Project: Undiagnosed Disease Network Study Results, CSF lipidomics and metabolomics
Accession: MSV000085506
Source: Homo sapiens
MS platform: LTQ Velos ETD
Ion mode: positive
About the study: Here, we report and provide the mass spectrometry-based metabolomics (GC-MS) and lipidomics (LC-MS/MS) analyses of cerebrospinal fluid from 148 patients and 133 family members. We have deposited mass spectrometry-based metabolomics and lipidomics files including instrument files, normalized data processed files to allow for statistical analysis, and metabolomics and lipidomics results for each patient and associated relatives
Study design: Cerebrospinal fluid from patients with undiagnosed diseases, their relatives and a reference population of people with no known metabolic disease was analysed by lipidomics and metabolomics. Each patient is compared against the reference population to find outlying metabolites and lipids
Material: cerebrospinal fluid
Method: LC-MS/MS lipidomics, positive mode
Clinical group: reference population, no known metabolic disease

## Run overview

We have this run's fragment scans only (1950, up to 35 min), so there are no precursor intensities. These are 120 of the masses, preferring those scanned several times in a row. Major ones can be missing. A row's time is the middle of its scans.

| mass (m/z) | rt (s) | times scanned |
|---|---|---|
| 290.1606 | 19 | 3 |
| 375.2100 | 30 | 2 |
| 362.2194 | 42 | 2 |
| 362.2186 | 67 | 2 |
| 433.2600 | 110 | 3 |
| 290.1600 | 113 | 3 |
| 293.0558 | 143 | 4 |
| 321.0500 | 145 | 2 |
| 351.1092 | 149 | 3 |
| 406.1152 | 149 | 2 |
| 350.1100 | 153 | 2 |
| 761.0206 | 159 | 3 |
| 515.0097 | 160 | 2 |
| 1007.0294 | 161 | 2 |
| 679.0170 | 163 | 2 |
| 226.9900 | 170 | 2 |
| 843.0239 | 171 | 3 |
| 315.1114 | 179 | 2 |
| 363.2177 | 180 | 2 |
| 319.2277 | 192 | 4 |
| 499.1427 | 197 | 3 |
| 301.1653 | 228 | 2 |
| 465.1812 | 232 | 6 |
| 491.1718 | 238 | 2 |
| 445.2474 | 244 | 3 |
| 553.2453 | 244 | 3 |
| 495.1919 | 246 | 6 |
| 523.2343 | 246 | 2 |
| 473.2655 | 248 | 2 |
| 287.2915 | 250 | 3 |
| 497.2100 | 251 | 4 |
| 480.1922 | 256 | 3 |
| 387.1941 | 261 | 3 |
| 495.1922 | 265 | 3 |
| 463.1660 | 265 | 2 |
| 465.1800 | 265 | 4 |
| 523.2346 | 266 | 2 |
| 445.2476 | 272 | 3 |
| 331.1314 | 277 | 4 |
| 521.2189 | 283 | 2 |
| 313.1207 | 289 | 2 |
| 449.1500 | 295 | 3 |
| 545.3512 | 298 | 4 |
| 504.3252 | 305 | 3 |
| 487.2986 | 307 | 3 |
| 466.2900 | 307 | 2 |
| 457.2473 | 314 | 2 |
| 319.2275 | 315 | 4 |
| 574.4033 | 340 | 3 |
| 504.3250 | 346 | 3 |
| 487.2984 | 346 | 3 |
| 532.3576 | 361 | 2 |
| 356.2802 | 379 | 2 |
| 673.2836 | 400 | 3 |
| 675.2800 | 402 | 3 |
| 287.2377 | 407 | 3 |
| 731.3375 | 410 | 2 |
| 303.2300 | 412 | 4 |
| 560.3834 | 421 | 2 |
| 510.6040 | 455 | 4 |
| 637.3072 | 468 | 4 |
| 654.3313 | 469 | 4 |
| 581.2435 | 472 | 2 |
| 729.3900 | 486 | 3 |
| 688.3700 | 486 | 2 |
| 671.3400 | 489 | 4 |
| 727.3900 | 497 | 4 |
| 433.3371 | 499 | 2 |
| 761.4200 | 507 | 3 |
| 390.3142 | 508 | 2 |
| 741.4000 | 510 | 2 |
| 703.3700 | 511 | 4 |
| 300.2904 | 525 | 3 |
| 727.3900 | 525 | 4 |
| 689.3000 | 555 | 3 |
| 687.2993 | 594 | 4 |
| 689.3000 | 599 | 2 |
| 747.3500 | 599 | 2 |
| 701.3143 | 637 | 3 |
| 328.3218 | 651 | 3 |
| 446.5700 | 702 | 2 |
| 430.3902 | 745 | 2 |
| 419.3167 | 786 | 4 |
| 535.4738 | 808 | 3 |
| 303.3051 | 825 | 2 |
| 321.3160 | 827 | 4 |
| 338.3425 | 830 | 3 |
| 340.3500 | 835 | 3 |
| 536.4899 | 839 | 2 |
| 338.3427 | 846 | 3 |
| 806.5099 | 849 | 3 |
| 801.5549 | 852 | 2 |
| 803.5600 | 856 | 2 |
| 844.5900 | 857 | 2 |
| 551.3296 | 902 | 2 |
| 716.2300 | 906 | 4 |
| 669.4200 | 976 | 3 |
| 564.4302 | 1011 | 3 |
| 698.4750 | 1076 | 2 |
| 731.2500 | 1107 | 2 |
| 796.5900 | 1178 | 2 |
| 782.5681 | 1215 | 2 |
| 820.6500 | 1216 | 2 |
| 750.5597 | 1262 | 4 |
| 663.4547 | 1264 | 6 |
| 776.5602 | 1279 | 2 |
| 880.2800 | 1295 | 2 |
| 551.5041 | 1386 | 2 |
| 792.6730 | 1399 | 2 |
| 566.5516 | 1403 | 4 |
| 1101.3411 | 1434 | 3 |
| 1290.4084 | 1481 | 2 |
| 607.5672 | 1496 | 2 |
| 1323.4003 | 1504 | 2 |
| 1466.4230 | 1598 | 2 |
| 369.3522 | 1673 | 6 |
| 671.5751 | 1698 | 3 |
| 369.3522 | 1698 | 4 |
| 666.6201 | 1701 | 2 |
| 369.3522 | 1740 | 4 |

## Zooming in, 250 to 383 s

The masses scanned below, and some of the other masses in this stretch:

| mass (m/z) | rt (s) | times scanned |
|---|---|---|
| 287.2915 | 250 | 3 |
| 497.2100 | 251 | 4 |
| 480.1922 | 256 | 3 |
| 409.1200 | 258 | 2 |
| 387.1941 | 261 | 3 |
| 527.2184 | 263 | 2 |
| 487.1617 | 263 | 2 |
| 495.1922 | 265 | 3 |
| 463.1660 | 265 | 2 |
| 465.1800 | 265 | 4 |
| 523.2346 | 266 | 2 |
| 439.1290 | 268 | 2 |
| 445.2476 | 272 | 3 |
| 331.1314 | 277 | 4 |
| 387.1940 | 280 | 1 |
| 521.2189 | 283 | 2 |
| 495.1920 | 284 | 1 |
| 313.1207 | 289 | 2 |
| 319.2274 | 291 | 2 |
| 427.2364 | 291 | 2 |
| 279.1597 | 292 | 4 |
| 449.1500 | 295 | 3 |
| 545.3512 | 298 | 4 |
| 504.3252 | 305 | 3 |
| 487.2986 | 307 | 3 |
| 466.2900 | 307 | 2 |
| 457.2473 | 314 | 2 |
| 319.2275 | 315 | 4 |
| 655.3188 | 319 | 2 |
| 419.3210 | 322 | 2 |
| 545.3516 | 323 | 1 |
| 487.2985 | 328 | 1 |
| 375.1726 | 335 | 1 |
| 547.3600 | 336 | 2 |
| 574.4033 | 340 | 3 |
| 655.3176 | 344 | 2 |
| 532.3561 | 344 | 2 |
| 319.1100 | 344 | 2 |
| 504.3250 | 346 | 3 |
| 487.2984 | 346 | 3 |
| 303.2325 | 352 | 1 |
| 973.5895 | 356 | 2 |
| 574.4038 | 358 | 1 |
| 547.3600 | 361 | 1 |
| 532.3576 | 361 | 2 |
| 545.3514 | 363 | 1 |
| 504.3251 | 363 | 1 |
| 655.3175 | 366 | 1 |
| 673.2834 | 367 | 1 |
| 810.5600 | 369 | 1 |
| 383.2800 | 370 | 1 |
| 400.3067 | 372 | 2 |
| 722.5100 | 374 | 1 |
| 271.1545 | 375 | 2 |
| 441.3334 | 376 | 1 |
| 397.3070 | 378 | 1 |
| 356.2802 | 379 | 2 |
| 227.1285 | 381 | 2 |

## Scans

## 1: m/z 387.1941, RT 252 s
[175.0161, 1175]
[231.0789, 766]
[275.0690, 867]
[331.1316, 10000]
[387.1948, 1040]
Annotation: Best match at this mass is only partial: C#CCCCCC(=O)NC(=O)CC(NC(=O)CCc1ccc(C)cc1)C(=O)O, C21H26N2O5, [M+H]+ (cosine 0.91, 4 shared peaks). Tentative formulas, best first: C19H32O6P+ 0.30. Mass differences fit C4H8 to 331.1316.

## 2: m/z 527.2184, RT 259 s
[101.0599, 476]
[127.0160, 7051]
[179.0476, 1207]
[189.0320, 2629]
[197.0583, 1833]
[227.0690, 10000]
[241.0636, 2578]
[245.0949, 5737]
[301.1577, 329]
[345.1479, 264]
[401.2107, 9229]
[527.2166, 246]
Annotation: Ion C22H41O10P2+, likely [M+H]+ of C22H40O10P2; structure open.
Peak formulas, by exact mass: 101.0599 C5H9O2+ | 127.0160 C2H8O4P+ | 179.0476 C6H12O4P+ | 189.0320 C7H10O4P+ | 197.0583 C6H14O5P+ | 401.2107 C20H34O6P+ loss of C2H7O4P | 527.2166 C22H41O10P2+ precursor
Ranked candidates for C22H40O10P2 [M+H]+: 0.14 COP(=O)(OC)OCC(CO)(CO)COP(=O)(OC)Oc1ccc(C(C)(C)C)cc1C(C)(C)C (in silico) | 0.86 something else

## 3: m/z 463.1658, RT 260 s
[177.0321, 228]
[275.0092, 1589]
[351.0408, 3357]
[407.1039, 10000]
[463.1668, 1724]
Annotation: Tentative formulas, best first: C21H27N4O6S+ 0.13. Mass differences fit C4H8 to 407.1039.

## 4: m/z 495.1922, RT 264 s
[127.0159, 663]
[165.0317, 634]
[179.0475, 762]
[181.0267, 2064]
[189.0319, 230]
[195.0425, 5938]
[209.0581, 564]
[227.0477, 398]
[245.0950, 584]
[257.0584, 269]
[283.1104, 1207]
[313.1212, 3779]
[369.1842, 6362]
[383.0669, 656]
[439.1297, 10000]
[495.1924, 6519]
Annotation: Tentative formulas, best first: C21H37O9P2+ 0.22. Mass differences fit C4H8 to 439.1297.

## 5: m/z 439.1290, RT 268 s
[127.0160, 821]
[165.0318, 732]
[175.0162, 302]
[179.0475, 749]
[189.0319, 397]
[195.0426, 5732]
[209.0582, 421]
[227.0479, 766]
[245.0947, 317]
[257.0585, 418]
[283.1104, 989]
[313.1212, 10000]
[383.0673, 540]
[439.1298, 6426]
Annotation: Tentative formulas, best first: C24H24O6P+ 0.17.

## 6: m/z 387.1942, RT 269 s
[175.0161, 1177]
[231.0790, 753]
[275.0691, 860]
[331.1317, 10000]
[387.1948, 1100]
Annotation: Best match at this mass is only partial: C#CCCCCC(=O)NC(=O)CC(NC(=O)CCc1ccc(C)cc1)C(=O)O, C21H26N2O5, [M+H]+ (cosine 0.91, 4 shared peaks). Tentative formulas, best first: C19H32O6P+ 0.30. Mass differences fit C4H8 to 331.1317.

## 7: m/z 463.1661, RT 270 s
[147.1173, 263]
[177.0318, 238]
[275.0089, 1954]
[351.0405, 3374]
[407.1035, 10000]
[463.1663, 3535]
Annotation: Tentative formulas, best first: C21H27N4O6S+ 0.10. Mass differences fit C4H8 to 407.1035.

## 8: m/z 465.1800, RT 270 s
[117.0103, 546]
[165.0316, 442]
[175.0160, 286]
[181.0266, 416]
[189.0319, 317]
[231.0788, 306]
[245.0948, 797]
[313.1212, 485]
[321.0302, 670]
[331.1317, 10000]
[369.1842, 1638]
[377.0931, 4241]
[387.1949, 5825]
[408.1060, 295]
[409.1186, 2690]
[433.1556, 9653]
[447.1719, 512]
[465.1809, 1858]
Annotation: Mass differences fit CH4O to 433.1556, C4H8 to 409.1186.

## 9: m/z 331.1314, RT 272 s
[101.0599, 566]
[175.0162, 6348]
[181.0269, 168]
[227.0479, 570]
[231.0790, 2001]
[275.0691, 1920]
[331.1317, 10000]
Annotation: Ion formula probably C15H24O6P+.
Peak formulas, by exact mass: 101.0599 C5H9O2+ | 175.0162 C6H8O4P+ loss of C9H16O2 | 227.0479 C10H12O4P+ loss of C5H12O2 | 231.0790 C10H16O4P+ loss of C5H8O2 | 275.0691 C11H16O6P+ loss of C4H8 | 331.1317 C15H24O6P+ precursor
Ranked candidates for C15H23O6P [M+H]+: 0.15 CCCCOP(=O)(OCC1(CO)COC1)Oc1ccccc1 (in silico) | 0.85 something else

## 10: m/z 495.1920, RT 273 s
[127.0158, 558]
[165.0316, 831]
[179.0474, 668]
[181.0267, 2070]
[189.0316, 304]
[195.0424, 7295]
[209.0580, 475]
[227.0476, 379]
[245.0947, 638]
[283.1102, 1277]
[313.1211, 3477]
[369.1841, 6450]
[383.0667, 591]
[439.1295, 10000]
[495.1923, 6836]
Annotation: Tentative formulas, best first: C21H37O9P2+ 0.19. Mass differences fit C4H8 to 439.1295.

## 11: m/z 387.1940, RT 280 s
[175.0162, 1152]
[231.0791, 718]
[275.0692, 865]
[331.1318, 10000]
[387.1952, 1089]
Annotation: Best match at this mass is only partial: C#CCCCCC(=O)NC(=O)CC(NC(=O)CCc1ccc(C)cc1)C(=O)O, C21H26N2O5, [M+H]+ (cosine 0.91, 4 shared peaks). Tentative formulas, best first: C19H32O6P+ 0.36. Mass differences fit C4H8 to 331.1318.

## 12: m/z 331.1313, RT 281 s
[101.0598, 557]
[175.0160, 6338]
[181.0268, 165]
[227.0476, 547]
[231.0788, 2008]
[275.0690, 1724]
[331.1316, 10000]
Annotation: Ion formula probably C15H24O6P+.
Peak formulas, by exact mass: 101.0598 C5H9O2+ | 175.0160 C6H8O4P+ loss of C9H16O2 | 227.0476 C10H12O4P+ loss of C5H12O2 | 231.0788 C10H16O4P+ loss of C5H8O2 | 275.0690 C11H16O6P+ loss of C4H8 | 331.1316 C15H24O6P+ precursor
Ranked candidates for C15H23O6P [M+H]+: 0.15 CCCCOP(=O)(OCC1(CO)COC1)Oc1ccccc1 (in silico) | 0.85 something else

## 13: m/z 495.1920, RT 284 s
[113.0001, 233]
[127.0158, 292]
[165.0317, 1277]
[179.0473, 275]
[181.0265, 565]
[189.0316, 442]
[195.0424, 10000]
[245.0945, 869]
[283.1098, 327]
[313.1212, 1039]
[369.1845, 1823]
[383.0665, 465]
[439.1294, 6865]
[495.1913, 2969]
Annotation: Tentative formulas, best first: C21H37O9P2+ 0.23. Mass differences fit C4H8 to 439.1294.

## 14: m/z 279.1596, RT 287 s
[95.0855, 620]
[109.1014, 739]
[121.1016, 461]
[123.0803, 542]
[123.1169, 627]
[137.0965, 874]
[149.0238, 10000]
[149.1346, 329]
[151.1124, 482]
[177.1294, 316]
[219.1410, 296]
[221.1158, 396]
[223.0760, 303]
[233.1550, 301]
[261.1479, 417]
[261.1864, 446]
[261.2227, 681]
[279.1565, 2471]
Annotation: Ion C16H23O4+, likely [M+H]+ of C16H22O4; structure open. Class: Benzene and substituted derivatives.
Peak formulas, by exact mass: 95.0855 C7H11+ loss of C9H12O4 | 109.1014 C8H13+ loss of C8H10O4 | 121.1016 C9H13+ loss of C7H10O4 | 123.0803 C8H11O+ loss of C8H12O3 | 123.1169 C9H15+ loss of C7H8O4 | 137.0965 C9H13O+ loss of C7H10O3 | 149.0238 C8H5O3+ loss of C8H18O | 151.1124 C10H15O+ loss of C6H8O3 | 261.1479 C16H21O3+ loss of H2O | 279.1565 C16H23O4+ precursor

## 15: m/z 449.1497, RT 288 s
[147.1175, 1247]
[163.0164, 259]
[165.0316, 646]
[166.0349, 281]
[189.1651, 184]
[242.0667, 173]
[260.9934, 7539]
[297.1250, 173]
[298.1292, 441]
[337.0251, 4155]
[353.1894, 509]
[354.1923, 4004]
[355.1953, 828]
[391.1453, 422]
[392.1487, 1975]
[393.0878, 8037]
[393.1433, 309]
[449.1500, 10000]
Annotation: Mass differences fit C4H8 to 393.0878. Fragments with one fitting formula: 147.1175 C11H15+.

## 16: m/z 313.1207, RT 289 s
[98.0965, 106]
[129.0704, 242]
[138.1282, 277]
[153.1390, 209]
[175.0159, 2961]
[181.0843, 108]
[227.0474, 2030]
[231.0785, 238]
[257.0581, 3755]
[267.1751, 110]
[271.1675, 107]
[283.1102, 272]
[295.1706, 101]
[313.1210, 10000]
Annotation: Mass differences fit C4H8 to 257.0581. Fragments with one fitting formula: 153.1390 C9H17N2+, 138.1282 C9H16N+, 129.0704 C10H9+.

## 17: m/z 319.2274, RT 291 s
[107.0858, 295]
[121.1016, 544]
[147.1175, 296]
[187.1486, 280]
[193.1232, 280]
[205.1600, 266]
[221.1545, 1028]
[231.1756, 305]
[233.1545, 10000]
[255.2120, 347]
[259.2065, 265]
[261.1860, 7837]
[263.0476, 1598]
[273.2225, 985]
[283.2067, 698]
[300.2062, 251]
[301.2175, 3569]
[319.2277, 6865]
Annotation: Ion formula C20H31O3+; adduct and structure open.
Peak formulas, by exact mass: 121.1016 C9H13+ loss of C11H18O3 | 221.1545 C14H21O2+ loss of C6H10O | 233.1545 C15H21O2+ loss of C5H10O | 261.1860 C17H25O2+ loss of C3H6O | 273.2225 C19H29O+ loss of CH2O2 | 283.2067 C20H27O+ loss of 2 H2O | 301.2175 C20H29O2+ loss of H2O | 319.2277 C20H31O3+ precursor

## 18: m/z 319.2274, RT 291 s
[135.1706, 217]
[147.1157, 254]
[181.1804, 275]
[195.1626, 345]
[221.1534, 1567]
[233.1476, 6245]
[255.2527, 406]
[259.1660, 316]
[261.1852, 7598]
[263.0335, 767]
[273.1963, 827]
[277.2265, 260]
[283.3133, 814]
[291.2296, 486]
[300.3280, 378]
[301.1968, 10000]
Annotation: Ion formula probably C20H31O3+. A better scan would help confirm this. Some main peaks are unassigned, so the spectrum may be mixed.

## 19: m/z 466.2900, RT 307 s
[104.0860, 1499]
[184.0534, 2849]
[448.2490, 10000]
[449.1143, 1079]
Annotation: Ion formula probably C22H45NO7P+. A better scan would help confirm this. Some main peaks are unassigned, so the spectrum may be mixed.

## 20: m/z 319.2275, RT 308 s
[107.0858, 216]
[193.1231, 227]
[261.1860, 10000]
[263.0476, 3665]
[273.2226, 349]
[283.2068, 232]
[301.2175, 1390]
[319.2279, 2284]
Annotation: Ion formula C20H31O3+; adduct and structure open.
Peak formulas, by exact mass: 261.1860 C17H25O2+ loss of C3H6O | 301.2175 C20H29O2+ loss of H2O | 319.2279 C20H31O3+ precursor

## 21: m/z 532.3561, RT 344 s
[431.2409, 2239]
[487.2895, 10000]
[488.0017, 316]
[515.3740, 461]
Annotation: Tentative formulas, best first: C38H46NO+ 0.21.

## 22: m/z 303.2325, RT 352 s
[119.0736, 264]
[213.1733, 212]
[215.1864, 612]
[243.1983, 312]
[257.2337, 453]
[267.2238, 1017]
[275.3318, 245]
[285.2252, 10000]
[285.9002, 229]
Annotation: Ion formula probably C20H31O2+.

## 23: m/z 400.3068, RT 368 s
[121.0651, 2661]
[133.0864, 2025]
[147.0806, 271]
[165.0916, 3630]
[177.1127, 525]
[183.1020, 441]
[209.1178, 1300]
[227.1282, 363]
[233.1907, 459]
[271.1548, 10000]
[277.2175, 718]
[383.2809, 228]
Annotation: [M+NH4]+ of C22H38O5; best candidate, uncertain: Triton X-45(n=4), CC(C)(C)CC(C)(C)c1ccc(OCCOCCOCCOCCO)cc1.
Peak formulas, by exact mass: 121.0651 C8H9O+ | 165.0916 C10H13O2+ | 183.1020 C10H15O3+ | 209.1178 C12H17O3+ | 271.1548 C14H23O5+ loss of C8H19N
Ranked candidates for C22H38O5 [M+NH4]+: 0.62 Triton X-45(n=4), CC(C)(C)CC(C)(C)c1ccc(OCCOCCOCCOCCO)cc1 | 0.04 CCCCCC(C)(C)c1ccc(OCCOCCOCCOCCO)cc1 | 0.34 something else

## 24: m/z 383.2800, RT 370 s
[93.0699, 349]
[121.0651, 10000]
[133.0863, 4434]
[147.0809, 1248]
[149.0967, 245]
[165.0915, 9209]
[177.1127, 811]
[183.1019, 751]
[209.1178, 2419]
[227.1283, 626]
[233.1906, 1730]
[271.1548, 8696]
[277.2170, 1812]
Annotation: Appears at about the same time as scan 23, and together they fit one molecule, C22H38O5, as [M+NH4]+ there and [M+H]+ here. [M+H]+ of C22H38O5, probably Triton X-45(n=4), CC(C)(C)CC(C)(C)c1ccc(OCCOCCOCCOCCO)cc1. Class: Benzene and substituted derivatives.
Peak formulas, by exact mass: 121.0651 C8H9O+ | 147.0809 C10H11O+ | 165.0915 C10H13O2+ | 183.1019 C10H15O3+ | 209.1178 C12H17O3+ loss of C10H22O2 | 227.1283 C12H19O4+ loss of C10H20O | 233.1906 C16H25O+ from *CCOc1ccc(C(C)(C)CC(C)(C)C)cc1 | 271.1548 C14H23O5+ from *c1ccc(OCCOCCOCCOCCO)cc1 | 277.2170 C18H29O2+ from *CCOCCOc1ccc(C(C)(C)CC(C)(C)C)cc1
Ranked candidates for C22H38O5 [M+H]+: 0.75 Triton X-45(n=4), CC(C)(C)CC(C)(C)c1ccc(OCCOCCOCCOCCO)cc1 | 0.25 something else

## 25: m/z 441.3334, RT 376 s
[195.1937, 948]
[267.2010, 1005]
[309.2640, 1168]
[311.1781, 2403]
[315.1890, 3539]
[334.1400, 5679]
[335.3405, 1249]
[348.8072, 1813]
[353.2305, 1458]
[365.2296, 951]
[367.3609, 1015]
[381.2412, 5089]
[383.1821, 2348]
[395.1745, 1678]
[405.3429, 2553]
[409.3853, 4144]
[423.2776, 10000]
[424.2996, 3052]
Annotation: Ion formula C24H45N2O5+; adduct and structure open. This ion alone may not settle the call. Some main peaks are unassigned, so the spectrum may be mixed.

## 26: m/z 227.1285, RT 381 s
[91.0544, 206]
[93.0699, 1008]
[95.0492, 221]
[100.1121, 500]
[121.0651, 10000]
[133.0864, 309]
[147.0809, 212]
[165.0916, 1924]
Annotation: Ion C12H19O4+, likely [M+H]+ of C12H18O4; structure open.
Peak formulas, by exact mass: 93.0699 C7H9+ loss of C5H10O4 | 121.0651 C8H9O+ loss of C4H10O3 | 165.0916 C10H13O2+ loss of C2H6O2
Ranked candidates for C12H18O4 [M+H]+: 0.24 2-[2-(2-phenoxyethoxy)ethoxy]ethanol, OCCOCCOCCOc1ccccc1 | 0.76 something else

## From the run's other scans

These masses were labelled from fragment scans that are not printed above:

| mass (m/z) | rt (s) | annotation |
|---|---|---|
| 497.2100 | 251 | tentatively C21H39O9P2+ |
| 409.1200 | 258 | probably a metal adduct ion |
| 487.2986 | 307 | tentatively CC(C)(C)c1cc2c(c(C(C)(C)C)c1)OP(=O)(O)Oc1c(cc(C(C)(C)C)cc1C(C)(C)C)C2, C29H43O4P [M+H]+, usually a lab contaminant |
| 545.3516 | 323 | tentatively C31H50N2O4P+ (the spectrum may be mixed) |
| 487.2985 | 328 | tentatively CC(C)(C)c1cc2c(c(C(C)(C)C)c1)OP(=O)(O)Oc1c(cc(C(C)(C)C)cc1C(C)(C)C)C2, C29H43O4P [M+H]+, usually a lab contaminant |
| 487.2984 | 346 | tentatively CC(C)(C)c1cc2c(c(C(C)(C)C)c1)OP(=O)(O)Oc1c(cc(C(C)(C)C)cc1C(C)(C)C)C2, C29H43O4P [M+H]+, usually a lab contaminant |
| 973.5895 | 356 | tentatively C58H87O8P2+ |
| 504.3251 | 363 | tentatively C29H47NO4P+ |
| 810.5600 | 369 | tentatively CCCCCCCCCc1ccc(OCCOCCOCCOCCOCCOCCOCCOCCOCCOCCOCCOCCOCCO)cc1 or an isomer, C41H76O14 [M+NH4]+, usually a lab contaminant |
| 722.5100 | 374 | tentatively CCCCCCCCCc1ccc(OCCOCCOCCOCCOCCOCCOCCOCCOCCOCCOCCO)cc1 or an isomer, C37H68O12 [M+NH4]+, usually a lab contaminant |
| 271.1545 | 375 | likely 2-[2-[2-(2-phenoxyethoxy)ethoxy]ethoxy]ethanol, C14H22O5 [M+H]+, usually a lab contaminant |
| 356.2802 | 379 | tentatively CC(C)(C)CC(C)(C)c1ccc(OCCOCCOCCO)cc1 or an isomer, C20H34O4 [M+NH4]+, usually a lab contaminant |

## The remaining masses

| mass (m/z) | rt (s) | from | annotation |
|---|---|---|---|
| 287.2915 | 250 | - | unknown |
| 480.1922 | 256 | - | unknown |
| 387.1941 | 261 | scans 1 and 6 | unknown |
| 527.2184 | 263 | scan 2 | probably C22H40O10P2 [M+H]+ |
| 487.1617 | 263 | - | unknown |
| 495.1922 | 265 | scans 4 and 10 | unknown |
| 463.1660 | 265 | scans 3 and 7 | unknown |
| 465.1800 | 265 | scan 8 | unknown |
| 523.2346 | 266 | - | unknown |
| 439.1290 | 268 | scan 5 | unknown |
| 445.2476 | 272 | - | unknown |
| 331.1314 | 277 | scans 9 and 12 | tentatively C15H24O6P+ |
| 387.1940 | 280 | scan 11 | unknown |
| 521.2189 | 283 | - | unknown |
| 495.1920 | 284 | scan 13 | unknown |
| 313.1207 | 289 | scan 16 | unknown |
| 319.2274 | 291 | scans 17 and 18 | C20H31O3+ |
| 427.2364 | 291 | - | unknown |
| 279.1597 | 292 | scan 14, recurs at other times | probably C16H22O4 [M+H]+ (perhaps background, or a peak's tail) |
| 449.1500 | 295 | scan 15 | unknown |
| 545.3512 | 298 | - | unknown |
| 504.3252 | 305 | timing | probably [M+NH4]+ of the molecule that gives 487.2986 (C29H43O4P), usually a lab contaminant |
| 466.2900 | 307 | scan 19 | tentatively C22H45NO7P+ (the spectrum may be mixed) |
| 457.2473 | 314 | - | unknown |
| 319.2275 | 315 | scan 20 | C20H31O3+ |
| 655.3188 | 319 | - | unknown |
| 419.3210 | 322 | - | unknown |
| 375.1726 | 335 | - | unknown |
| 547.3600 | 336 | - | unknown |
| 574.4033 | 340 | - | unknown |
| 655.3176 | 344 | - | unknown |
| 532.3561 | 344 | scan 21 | unknown |
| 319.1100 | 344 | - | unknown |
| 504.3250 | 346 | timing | probably [M+NH4]+ of the molecule that gives 487.2984 (C29H43O4P), usually a lab contaminant |
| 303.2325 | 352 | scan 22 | tentatively C20H31O2+ |
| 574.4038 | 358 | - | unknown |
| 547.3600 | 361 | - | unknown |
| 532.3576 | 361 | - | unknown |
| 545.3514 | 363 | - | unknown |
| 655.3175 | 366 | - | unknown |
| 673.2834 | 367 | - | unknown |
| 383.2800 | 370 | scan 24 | likely Triton X-45(n=4), C22H38O5 [M+H]+, usually a lab contaminant |
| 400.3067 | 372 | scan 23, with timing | probably [M+NH4]+ of the molecule that gives 383.2800 (likely Triton X-45(n=4)), usually a lab contaminant |
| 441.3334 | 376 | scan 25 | probably C24H45N2O5+ (the spectrum may be mixed) |
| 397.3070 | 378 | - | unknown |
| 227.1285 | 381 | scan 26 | probably C12H18O4 [M+H]+ |

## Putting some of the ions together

- At 307 s, 2 masses probably come from one molecule, tentatively CC(C)(C)c1cc2c(c(C(C)(C)C)c1)OP(=O)(O)Oc1c(cc(C(C)(C)C)cc1C(C)(C)C)C2 (C29H43O4P), usually a lab contaminant: 487.2986 [M+H]+ and 504.3252 [M+NH4]+.
- At 346 s, 2 masses probably come from one molecule, tentatively CC(C)(C)c1cc2c(c(C(C)(C)C)c1)OP(=O)(O)Oc1c(cc(C(C)(C)C)cc1C(C)(C)C)C2 (C29H43O4P), usually a lab contaminant: 487.2984 [M+H]+ and 504.3250 [M+NH4]+.
- At 370 s, 2 masses probably come from one molecule, likely Triton X-45(n=4) (C22H38O5), usually a lab contaminant: 383.2800 [M+H]+ and 400.3067 [M+NH4]+.